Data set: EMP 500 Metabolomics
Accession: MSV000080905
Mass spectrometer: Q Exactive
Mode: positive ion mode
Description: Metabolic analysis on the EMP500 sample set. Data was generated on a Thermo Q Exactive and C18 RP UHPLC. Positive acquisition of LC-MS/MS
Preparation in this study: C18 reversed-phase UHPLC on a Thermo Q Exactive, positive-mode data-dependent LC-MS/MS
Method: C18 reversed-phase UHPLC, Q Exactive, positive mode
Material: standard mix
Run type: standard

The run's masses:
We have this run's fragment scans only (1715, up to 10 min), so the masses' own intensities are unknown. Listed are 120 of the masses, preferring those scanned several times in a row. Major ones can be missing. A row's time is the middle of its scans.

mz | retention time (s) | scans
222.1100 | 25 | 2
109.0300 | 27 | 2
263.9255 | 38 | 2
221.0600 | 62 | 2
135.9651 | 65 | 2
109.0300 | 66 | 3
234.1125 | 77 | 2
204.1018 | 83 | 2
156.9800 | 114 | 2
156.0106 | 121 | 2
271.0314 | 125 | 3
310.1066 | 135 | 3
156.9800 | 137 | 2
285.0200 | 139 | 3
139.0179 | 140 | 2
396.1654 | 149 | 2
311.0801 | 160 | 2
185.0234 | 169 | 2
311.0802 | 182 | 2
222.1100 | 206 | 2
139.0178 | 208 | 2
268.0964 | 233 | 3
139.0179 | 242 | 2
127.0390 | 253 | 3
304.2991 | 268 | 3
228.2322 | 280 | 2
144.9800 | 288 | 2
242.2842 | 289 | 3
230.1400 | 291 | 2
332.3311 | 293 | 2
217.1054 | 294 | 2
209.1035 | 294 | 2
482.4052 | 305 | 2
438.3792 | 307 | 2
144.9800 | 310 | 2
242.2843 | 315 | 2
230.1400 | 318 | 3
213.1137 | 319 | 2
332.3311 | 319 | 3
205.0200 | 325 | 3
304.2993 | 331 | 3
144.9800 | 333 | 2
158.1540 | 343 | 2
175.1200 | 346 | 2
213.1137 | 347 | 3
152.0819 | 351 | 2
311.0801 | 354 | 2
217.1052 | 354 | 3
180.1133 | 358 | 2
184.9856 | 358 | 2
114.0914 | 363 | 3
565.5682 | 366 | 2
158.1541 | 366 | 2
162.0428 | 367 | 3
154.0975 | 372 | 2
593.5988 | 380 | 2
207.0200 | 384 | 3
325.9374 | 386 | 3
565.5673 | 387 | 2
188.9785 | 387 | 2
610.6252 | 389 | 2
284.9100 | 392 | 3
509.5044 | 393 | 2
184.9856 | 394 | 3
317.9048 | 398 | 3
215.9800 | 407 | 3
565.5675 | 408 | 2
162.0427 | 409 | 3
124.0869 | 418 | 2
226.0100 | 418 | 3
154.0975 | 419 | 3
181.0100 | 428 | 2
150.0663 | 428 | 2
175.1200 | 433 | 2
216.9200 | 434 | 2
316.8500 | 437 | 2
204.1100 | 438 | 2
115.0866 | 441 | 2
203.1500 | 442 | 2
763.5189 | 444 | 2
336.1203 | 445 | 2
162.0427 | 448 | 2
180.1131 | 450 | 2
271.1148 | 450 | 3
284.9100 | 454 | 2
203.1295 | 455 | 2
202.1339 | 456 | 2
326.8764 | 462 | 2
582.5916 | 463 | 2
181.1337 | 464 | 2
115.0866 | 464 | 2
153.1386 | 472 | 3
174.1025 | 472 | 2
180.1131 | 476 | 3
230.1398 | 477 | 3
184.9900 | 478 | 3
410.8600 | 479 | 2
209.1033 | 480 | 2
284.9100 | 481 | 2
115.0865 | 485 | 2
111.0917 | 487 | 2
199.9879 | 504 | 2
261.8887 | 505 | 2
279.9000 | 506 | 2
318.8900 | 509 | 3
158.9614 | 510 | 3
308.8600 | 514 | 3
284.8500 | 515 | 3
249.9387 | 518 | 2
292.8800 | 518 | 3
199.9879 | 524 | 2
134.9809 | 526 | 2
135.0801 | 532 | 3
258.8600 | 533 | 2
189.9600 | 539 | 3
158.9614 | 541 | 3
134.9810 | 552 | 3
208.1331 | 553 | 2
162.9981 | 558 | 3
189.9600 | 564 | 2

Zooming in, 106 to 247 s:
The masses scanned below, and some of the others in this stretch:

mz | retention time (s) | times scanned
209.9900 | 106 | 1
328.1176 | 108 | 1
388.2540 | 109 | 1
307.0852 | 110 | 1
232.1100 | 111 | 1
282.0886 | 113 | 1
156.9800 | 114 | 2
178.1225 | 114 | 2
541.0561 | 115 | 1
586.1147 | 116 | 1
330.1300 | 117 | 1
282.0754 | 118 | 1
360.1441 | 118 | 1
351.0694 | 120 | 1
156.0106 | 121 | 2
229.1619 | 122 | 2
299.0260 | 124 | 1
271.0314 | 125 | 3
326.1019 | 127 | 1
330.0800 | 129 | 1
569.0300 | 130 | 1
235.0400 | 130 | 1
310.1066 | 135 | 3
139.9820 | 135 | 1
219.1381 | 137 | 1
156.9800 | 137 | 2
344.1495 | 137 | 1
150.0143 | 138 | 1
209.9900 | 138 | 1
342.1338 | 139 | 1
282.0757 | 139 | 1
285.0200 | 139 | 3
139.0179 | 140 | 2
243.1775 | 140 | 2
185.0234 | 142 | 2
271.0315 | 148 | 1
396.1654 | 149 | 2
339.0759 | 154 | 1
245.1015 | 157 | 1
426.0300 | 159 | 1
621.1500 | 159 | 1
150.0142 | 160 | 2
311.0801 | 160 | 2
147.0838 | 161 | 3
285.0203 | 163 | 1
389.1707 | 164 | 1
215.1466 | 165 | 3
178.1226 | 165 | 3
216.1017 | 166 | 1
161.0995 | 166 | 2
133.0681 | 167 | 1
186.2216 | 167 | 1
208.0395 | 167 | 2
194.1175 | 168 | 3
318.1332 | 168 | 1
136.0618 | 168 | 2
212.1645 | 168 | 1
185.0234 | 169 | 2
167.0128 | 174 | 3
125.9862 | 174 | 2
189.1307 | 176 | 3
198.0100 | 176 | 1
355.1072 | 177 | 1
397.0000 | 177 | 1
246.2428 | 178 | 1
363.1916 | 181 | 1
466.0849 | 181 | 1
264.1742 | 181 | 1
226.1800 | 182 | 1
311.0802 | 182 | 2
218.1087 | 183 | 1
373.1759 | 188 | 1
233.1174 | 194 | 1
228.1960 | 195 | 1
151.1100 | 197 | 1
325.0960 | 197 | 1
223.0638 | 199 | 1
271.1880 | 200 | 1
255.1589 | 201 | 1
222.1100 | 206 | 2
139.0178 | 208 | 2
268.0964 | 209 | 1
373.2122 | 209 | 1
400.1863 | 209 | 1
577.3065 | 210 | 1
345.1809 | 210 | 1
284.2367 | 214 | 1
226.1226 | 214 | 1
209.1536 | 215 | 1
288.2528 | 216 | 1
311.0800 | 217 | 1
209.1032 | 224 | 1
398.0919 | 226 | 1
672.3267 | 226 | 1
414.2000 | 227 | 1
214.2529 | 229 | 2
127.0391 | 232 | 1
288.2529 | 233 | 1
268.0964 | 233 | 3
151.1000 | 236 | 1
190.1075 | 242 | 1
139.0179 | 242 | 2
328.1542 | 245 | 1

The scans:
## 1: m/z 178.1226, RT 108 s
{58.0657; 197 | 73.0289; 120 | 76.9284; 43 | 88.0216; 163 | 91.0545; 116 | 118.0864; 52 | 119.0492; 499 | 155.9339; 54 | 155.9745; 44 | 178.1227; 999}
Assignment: Ion formula C11H16NO+; adduct and structure open.
Assigned peaks: 58.0657 C3H8N+ (loss of C8H8O) | 91.0545 C7H7+ (loss of C4H9NO) | 119.0492 C8H7O+ (loss of C3H9N) | 178.1227 C11H16NO+ precursor
Ranked candidates for C11H16NO [M]+: trimethyl(phenacyl)azanium, C[N+](C)(C)CC(=O)c1ccccc1, p=0.40 | (2-formylphenyl)methyl-trimethylazanium, C[N+](C)(C)Cc1ccccc1C=O, p=0.14 | (3-formylphenyl)methyl-trimethylazanium, C[N+](C)(C)Cc1cccc(C=O)c1, p=0.10 | (4-formylphenyl)methyl-trimethylazanium, C[N+](C)(C)Cc1ccc(C=O)cc1, p=0.03 | none of these, p=0.33

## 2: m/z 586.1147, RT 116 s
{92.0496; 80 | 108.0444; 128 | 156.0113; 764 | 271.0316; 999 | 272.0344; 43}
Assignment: Small ions: 108.0444 C6H6NO+, 92.0496 C6H6N+. No formula scored well. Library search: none.

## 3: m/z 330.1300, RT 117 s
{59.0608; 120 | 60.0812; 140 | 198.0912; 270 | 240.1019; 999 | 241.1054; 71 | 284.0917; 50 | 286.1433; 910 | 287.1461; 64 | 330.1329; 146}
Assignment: Ion formula probably C16H21NNaO5+. This ion alone may not settle the call.
Assigned peaks: 60.0812 C3H10N+ | 198.0912 C13H12NO+ | 240.1019 C15H14NO2+ | 330.1329 C16H21NNaO5+ precursor

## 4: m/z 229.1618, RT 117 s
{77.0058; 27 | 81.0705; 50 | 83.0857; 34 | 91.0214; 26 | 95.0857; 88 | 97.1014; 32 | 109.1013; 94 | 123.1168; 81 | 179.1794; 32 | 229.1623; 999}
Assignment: Ion C13H25OS+, likely [M+H]+ of C13H24OS; structure open.
Assigned peaks: 77.0058 C2H5OS+ (loss of C11H20) | 81.0705 C6H9+ (loss of C7H16OS) | 83.0857 C6H11+ (loss of C7H14OS) | 91.0214 C3H7OS+ (loss of C10H18) | 95.0857 C7H11+ (loss of C6H14OS) | 97.1014 C7H13+ (loss of C6H12OS) | 109.1013 C8H13+ (loss of C5H12OS) | 123.1168 C9H15+ (loss of C4H10OS) | 179.1794 C13H23+ (loss of H2OS) | 229.1623 C13H25OS+ precursor

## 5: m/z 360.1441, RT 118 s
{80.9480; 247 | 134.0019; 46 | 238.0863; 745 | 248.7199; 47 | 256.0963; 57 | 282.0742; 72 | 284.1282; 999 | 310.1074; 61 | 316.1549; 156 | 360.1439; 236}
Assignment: Ion C19H22NO6+, likely [M+H]+ of C19H21NO6; structure open.
Assigned peaks: 238.0863 C15H12NO2+ (loss of C4H10O4) | 256.0963 C15H14NO3+ (loss of C4H8O3) | 284.1282 C17H18NO3+ (loss of C2H4O3) | 310.1074 C18H16NO4+ | 316.1549 C18H22NO4+ (loss of CO2) | 360.1439 C19H22NO6+ precursor

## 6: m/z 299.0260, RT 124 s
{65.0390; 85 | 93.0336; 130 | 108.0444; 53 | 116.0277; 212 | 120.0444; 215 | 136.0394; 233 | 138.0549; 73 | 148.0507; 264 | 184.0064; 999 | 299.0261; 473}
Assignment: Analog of sulfamethizole (Cc1nnc(NS(=O)(=O)c2ccc(N)cc2)s1); mass difference +27.9949, +CO. 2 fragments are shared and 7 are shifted. Formula C10H10N4O3S2, [M+H]+. The formula is firmer than the structure.
Assigned peaks: 65.0390 C5H5+ | 93.0336 C6H5O+ | 108.0444 C6H6NO+ (loss of C4H5N3O2S2) | 116.0277 C3H6N3S+ (loss of C7H5NO3S) | 120.0444 C7H6NO+ (loss of C3H5N3O2S2) | 136.0394 C7H6NO2+ (loss of C3H5N3OS2) | 138.0549 C7H8NO2+ (loss of C3H3N3OS2) | 148.0507 C7H6N3O+ (loss of C3H5NO2S2) | 184.0064 C7H6NO3S+ (loss of C3H5N3S) | 299.0261 C10H11N4O3S2+ precursor

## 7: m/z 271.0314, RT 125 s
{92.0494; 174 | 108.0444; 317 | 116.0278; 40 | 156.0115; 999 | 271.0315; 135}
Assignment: C9H10N4O2S2, seen as [M+H]+. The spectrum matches sulfamethizole, Cc1nnc(NS(=O)(=O)c2ccc(N)cc2)s1 (MSI level 2). Belongs to Benzenoids / Benzene and substituted derivatives.
Assigned peaks: 92.0494 C6H6N+ (piece *c1ccc(N)cc1) | 108.0444 C6H6NO+ (loss of C3H5N3OS2) | 116.0278 C3H6N3S+ (loss of C6H5NO2S) | 156.0115 C6H6NO2S+ (piece *S(=O)(=O)c1ccc(N)cc1) | 271.0315 C9H11N4O2S2+ precursor

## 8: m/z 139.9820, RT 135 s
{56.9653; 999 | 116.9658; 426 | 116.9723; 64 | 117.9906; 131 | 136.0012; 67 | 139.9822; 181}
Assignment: Likely inorganic or metal-containing ion.

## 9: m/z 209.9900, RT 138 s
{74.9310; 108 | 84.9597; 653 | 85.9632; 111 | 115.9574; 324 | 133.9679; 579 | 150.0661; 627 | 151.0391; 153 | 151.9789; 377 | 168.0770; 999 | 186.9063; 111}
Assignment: No formula scored well. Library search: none.

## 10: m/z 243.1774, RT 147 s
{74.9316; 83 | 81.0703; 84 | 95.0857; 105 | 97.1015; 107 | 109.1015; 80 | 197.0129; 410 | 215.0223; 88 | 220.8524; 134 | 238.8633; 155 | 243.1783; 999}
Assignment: Small ions: 109.1015 C8H13+, 97.1015 C7H13+, 95.0857 C7H11+, 81.0703 C6H9+. No formula scored well. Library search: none.

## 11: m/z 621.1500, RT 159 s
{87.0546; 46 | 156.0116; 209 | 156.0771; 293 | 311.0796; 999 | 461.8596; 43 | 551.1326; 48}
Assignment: Ion formula C24H29N8O8S2+; adduct and structure open. Class: Benzene and substituted derivatives.
Assigned peaks: 87.0546 C3H7N2O+ | 156.0116 C6H6NO2S+ | 156.0771 C6H10N3O2+

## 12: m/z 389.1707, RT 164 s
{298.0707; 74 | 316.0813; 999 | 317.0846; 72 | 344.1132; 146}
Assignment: Ion formula probably C20H25N2O6+.
Assigned peaks: 316.0813 C16H14NO6+ (loss of C4H11N) | 344.1132 C18H18NO6+ (loss of C2H7N)

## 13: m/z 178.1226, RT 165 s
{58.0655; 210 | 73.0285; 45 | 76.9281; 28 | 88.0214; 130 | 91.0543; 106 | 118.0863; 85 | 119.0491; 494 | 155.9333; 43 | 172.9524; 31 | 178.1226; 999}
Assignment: Ion C11H16NO+, likely [M+H]+ of C11H15NO; structure open. A better scan would help confirm this.
Assigned peaks: 58.0655 C3H8N+ (loss of C8H8O) | 91.0543 C7H7+ (loss of C4H9NO) | 119.0491 C8H7O+ (loss of C3H9N) | 178.1226 C11H16NO+ precursor

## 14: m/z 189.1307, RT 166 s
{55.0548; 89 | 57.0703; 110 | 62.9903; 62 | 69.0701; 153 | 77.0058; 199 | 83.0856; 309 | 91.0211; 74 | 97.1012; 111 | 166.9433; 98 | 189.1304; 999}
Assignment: Ion C10H21OS+, likely [M+H]+ of C10H20OS; structure open.
Assigned peaks: 55.0548 C4H7+ (loss of C6H14OS) | 57.0703 C4H9+ (loss of C6H12OS) | 62.9903 CH3OS+ (loss of C9H18) | 69.0701 C5H9+ (loss of C5H12OS) | 77.0058 C2H5OS+ (loss of C8H16) | 83.0856 C6H11+ (loss of C4H10OS) | 91.0211 C3H7OS+ (loss of C7H14) | 97.1012 C7H13+ (loss of C3H8OS) | 189.1304 C10H21OS+ precursor

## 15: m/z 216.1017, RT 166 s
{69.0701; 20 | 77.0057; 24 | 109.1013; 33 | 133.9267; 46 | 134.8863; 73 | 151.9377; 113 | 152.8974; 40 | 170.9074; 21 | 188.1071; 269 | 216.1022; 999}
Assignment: Ion C13H14NO2+, likely [M+H]+ of C13H13NO2; structure open.

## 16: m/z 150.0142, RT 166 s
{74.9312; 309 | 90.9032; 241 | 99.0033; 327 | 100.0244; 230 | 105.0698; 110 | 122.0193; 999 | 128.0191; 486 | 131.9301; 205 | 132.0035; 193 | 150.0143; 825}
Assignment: Neutral losses: H2O to 132.0035, CO to 122.0193. No formula scored well. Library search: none.

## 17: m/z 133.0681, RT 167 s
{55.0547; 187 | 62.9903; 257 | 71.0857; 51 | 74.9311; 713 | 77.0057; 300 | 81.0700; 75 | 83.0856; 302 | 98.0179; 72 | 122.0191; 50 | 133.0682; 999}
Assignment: Ion formula probably C6H13OS+.
Assigned peaks: 55.0547 C4H7+ (loss of C2H6OS) | 62.9903 CH3OS+ (loss of C5H10) | 71.0857 C5H11+ (loss of CH2OS) | 77.0057 C2H5OS+ (loss of C4H8) | 81.0700 C6H9+ | 83.0856 C6H11+ (loss of H2OS) | 133.0682 C6H13OS+ precursor
Ranked candidates for C6H12OS [M+H]+: 1-sulfinylhexane, CCCCCC=S=O, p=0.17 | 3-methyl-1-sulfinylpentane, CCC(C)CC=S=O, p=0.04 | none of these, p=0.79

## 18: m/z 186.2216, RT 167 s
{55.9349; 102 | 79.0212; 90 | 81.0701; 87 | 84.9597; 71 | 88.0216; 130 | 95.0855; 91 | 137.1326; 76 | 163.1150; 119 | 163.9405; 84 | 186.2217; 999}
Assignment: Ion formula probably C12H28N+.

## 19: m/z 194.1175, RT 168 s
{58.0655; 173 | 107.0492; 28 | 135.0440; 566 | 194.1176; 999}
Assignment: Ion C11H16NO2+, likely [M]+ of C11H16NO2; structure open.
Assigned peaks: 58.0655 C3H8N+ (loss of C8H8O2) | 107.0492 C7H7O+ (loss of C4H9NO) | 135.0440 C8H7O2+ (loss of C3H9N) | 194.1176 C11H16NO2+ precursor
Ranked candidates for C11H16NO2 [M]+: (4-carboxyphenyl)methyl-trimethylazanium, C[N+](C)(C)Cc1ccc(C(=O)O)cc1, p=0.57 | (3-carboxyphenyl)methyl-trimethylazanium, C[N+](C)(C)Cc1cccc(C(=O)O)c1, p=0.06 | none of these, p=0.37

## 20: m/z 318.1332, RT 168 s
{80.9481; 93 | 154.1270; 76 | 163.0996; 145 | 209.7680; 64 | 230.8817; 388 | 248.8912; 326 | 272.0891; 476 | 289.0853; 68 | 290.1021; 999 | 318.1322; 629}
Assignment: Ion formula probably C17H20NO5+. A better scan would help confirm this.

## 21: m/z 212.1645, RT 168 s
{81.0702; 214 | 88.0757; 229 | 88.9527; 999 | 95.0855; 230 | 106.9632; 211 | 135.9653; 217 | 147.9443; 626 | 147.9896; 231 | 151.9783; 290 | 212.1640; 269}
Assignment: Ion formula probably C12H22NO2+. Some main peaks are unassigned, so the spectrum may be mixed.

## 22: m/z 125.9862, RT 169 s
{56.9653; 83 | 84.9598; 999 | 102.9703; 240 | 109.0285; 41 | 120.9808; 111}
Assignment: Probably not a sample metabolite as such: calcium adduct ion, CaC3H4NO2+.

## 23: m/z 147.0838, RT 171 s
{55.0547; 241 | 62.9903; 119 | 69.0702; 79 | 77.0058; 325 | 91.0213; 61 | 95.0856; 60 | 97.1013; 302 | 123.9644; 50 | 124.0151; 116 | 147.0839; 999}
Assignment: Ion C7H15OS+, likely [M+H]+ of C7H14OS; structure open.
Assigned peaks: 55.0547 C4H7+ (loss of C3H8OS) | 62.9903 CH3OS+ (loss of C6H12) | 69.0702 C5H9+ (loss of C2H6OS) | 77.0058 C2H5OS+ (loss of C5H10) | 91.0213 C3H7OS+ (loss of C4H8) | 95.0856 C7H11+ | 97.1013 C7H13+ (loss of H2OS) | 147.0839 C7H15OS+ precursor

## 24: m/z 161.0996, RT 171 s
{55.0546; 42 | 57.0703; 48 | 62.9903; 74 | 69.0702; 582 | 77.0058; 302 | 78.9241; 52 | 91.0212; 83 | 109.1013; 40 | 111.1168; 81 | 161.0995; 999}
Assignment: Ion C8H17OS+, likely [M+H]+ of C8H16OS; structure open.
Assigned peaks: 55.0546 C4H7+ (loss of C4H10OS) | 57.0703 C4H9+ (loss of C4H8OS) | 62.9903 CH3OS+ (loss of C7H14) | 69.0702 C5H9+ (loss of C3H8OS) | 77.0058 C2H5OS+ (loss of C6H12) | 91.0212 C3H7OS+ (loss of C5H10) | 109.1013 C8H13+ | 111.1168 C8H15+ (loss of H2OS) | 161.0995 C8H17OS+ precursor
Ranked candidates for C8H16OS [M+H]+: 1-sulfinyloctane, CCCCCCCC=S=O, p=0.22 | 3-butyl-1-oxido-2,3,4,5-tetrahydrothiophen-1-ium, CCCCC1CC[S+]([O-])C1, p=0.04 | 2,4,6-trimethylthiane 1-oxide, CC1CC(C)S(=O)C(C)C1, p=0.04 | none of these, p=0.70

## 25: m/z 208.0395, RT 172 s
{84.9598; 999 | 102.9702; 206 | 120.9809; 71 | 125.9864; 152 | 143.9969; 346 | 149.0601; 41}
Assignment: Probably not a sample metabolite as such: calcium adduct ion, CaC7H10N3O2+.

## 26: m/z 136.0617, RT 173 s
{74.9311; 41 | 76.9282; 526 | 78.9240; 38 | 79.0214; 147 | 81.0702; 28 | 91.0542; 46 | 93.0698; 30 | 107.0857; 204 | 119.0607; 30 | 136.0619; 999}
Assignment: Ion formula probably C5H6N5+. A better scan would help confirm this.

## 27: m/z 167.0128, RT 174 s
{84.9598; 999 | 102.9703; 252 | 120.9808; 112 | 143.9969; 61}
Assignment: Likely inorganic or metal-containing ion.

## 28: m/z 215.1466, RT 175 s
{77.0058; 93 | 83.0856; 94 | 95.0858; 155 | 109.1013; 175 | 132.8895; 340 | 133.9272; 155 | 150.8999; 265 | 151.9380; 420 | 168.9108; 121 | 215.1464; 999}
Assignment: Ion formula probably C12H23OS+. The call may need more than this one scan.

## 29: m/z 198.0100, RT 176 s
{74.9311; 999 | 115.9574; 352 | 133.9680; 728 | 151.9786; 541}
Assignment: Likely inorganic or metal-containing ion.

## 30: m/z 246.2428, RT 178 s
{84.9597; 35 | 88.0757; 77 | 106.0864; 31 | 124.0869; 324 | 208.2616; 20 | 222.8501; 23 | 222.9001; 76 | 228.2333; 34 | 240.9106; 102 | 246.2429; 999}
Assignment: Ion formula probably C14H32NO2+.

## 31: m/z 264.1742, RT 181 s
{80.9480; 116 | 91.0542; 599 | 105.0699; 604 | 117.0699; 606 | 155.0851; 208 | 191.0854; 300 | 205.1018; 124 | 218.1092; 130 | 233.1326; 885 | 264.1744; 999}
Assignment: Ion formula C19H22N+; adduct and structure open. Class: Dibenzocycloheptenes.
Assigned peaks: 91.0542 C7H7+ (loss of C12H15N) | 105.0699 C8H9+ (loss of C11H13N) | 117.0699 C9H9+ (loss of C10H13N) | 155.0851 C12H11+ (loss of C7H11N) | 191.0854 C15H11+ (loss of C4H11N) | 205.1018 C16H13+ (loss of C3H9N) | 218.1092 C17H14+• | 233.1326 C18H17+ (loss of CH5N) | 264.1744 C19H22N+ precursor

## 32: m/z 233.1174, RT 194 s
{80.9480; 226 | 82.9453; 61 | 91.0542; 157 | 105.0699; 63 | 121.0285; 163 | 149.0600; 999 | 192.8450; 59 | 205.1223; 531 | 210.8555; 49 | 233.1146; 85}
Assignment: Ion formula C14H17O3+; adduct and structure open. Class: Organooxygen compounds.
Assigned peaks: 91.0542 C7H7+ (loss of C7H10O3) | 105.0699 C8H9+ (loss of C6H8O3) | 121.0285 C7H5O2+ (loss of C7H12O) | 149.0600 C9H9O2+ (loss of C5H8O) | 205.1223 C13H17O2+ (loss of CO) | 233.1146 C14H17O3+ precursor

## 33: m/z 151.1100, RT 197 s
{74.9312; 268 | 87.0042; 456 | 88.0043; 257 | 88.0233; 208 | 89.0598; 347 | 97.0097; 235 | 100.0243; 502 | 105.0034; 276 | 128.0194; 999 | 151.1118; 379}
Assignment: No formula scored well. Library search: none.

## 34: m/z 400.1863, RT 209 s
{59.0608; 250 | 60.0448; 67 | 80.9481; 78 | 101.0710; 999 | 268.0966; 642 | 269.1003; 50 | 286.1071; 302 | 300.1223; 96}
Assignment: Formula C21H25N3O5 ([M+H]+), rings plus double bonds: 11. No structure assigned.
Assigned peaks: 59.0608 C2H7N2+ | 60.0448 C2H6NO+ | 101.0710 C4H9N2O+ | 268.0966 C16H14NO3+ (loss of C5H12N2O2) | 286.1071 C16H16NO4+ (loss of C5H10N2O) | 300.1223 C17H18NO4+ (loss of C4H8N2O)

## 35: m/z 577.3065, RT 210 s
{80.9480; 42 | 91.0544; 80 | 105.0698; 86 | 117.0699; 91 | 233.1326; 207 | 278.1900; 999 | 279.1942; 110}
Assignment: Small ions: 117.0699 C9H9+, 105.0698 C8H9+, 91.0544 C7H7+. Candidate ion formulas, none certain: C25H45N4O11+, score 0.12. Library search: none.

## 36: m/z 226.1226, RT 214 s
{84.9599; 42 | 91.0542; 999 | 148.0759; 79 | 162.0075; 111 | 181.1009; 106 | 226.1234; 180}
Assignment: Ion formula C15H16NO+; adduct and structure open.
Assigned peaks: 91.0542 C7H7+ (loss of C8H9NO) | 148.0759 C9H10NO+ (loss of C6H6) | 181.1009 C14H13+ (loss of CH3NO) | 226.1234 C15H16NO+ precursor

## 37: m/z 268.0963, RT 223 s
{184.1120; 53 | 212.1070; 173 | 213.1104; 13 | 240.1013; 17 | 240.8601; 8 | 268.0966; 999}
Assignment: Ion formula C16H14NO3+; adduct and structure open. Class: Coumarins and derivatives.
Assigned peaks: 184.1120 C13H14N+ (loss of C3O3) | 212.1070 C14H14NO+ (loss of C2O2) | 240.1013 C15H14NO2+ (loss of CO) | 268.0966 C16H14NO3+ precursor

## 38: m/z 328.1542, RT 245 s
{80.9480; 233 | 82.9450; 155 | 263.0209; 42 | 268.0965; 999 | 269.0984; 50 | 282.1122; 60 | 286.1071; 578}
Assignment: Ion C19H22NO4+, likely [M+H]+ of C19H21NO4; structure open.
Assigned peaks: 268.0965 C16H14NO3+ (loss of C3H8O) | 282.1122 C17H16NO3+ (loss of C2H6O) | 286.1071 C16H16NO4+ (loss of C3H6)
Ranked candidates for C19H21NO4 [M+H]+: CC(C)OC(=O)c1cc2cc3c4c(c2oc1=O)CCCN4CCC3, p=0.46 | CCCOC(=O)c1cc2cc3c4c(c2oc1=O)CCCN4CCC3 (in silico), p=0.03 | none of these, p=0.51

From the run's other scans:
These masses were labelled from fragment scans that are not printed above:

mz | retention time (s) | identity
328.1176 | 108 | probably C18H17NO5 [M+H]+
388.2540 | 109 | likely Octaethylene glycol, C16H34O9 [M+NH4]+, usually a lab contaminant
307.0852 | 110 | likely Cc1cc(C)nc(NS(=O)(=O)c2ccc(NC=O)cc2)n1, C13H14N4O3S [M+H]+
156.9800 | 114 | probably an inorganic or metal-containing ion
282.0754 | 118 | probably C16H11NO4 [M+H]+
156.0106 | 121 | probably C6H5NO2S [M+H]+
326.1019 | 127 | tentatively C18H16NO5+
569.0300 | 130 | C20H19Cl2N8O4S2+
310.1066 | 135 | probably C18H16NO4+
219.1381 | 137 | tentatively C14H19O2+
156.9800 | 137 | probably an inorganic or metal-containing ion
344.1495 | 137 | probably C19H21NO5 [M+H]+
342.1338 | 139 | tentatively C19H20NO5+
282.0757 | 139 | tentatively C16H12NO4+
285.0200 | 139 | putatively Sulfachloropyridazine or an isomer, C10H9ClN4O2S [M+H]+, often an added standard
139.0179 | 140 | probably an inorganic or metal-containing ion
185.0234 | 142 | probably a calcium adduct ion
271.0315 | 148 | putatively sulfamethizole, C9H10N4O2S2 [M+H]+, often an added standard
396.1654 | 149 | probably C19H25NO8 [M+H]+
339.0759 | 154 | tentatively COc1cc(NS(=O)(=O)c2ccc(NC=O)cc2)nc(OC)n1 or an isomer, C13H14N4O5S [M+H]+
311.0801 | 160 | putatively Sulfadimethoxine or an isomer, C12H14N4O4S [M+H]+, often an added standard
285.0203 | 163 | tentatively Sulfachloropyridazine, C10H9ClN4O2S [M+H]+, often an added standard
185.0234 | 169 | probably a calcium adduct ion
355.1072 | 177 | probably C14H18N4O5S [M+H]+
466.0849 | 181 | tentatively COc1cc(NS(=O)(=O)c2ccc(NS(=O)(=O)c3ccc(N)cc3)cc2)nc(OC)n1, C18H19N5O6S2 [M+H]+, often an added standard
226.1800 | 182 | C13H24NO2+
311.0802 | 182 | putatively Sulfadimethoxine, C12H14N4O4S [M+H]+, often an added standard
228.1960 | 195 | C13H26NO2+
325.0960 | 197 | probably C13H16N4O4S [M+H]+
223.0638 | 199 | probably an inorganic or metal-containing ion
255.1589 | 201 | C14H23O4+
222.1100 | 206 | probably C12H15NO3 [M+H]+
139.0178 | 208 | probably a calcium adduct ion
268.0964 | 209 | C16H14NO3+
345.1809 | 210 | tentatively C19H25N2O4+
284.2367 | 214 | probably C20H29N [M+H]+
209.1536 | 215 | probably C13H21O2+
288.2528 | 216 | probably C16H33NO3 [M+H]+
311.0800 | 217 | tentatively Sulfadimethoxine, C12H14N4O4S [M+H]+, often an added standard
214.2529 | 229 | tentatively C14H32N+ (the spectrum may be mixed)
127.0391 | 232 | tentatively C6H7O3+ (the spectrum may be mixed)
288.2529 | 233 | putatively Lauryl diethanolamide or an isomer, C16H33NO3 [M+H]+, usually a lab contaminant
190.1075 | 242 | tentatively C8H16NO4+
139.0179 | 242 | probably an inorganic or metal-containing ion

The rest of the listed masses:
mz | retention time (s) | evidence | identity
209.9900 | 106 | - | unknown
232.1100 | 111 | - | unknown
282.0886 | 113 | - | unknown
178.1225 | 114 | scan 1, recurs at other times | C11H16NO+ (perhaps background, or a peak's tail)
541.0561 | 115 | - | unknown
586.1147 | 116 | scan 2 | unknown
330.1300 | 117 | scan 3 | tentatively C16H21NNaO5+
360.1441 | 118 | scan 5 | probably C19H21NO6 [M+H]+
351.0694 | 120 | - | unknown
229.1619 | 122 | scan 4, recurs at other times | probably C13H24OS [M+H]+ (perhaps background, or a peak's tail)
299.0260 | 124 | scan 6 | probably C10H10N4O3S2 [M+H]+
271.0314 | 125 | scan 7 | putatively sulfamethizole, C9H10N4O2S2 [M+H]+, often an added standard
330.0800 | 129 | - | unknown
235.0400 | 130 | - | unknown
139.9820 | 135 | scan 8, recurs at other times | probably an inorganic or metal-containing ion (perhaps background, or a peak's tail)
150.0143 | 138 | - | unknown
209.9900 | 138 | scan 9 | unknown
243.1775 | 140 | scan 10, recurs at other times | unknown (perhaps background, or a peak's tail)
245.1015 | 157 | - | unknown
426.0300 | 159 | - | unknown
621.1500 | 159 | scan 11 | C24H29N8O8S2+
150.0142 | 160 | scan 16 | unknown
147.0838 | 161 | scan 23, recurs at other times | probably C7H14OS [M+H]+ (perhaps background, or a peak's tail)
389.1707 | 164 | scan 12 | tentatively C20H25N2O6+
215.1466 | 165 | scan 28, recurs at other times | tentatively C12H23OS+ (perhaps background, or a peak's tail)
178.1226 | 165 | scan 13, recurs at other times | probably C11H15NO [M+H]+ (perhaps background, or a peak's tail)
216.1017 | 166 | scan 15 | probably C13H13NO2 [M+H]+
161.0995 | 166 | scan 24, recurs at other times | probably C8H16OS [M+H]+ (perhaps background, or a peak's tail)
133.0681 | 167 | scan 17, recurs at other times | tentatively C6H13OS+ (perhaps background, or a peak's tail)
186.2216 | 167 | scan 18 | tentatively C12H28N+
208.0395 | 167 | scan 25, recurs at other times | probably a calcium adduct ion (perhaps background, or a peak's tail)
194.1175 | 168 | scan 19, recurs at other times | probably C11H16NO2 [M]+ (perhaps background, or a peak's tail)
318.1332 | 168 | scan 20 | tentatively C17H20NO5+
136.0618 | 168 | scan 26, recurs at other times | tentatively C5H6N5+ (perhaps background, or a peak's tail)
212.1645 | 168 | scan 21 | tentatively C12H22NO2+ (the spectrum may be mixed)
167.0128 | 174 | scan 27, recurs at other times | probably an inorganic or metal-containing ion (perhaps background, or a peak's tail)
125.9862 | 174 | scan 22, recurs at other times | probably a calcium adduct ion (perhaps background, or a peak's tail)
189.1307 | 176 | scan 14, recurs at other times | probably C10H20OS [M+H]+ (perhaps background, or a peak's tail)
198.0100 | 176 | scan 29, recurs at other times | probably an inorganic or metal-containing ion (perhaps background, or a peak's tail)
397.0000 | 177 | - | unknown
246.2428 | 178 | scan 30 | tentatively C14H32NO2+
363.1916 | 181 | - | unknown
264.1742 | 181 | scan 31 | C19H22N+
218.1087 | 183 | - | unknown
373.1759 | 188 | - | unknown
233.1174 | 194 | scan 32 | C14H17O3+
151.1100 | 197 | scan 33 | unknown
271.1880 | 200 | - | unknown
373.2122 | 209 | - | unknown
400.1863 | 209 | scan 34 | probably C21H25N3O5 [M+H]+
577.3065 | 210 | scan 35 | unknown
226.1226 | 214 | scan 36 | C15H16NO+
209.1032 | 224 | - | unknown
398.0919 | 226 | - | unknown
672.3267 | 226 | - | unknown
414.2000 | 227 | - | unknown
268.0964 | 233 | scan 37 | C16H14NO3+
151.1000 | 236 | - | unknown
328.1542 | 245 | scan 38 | probably C19H21NO4 [M+H]+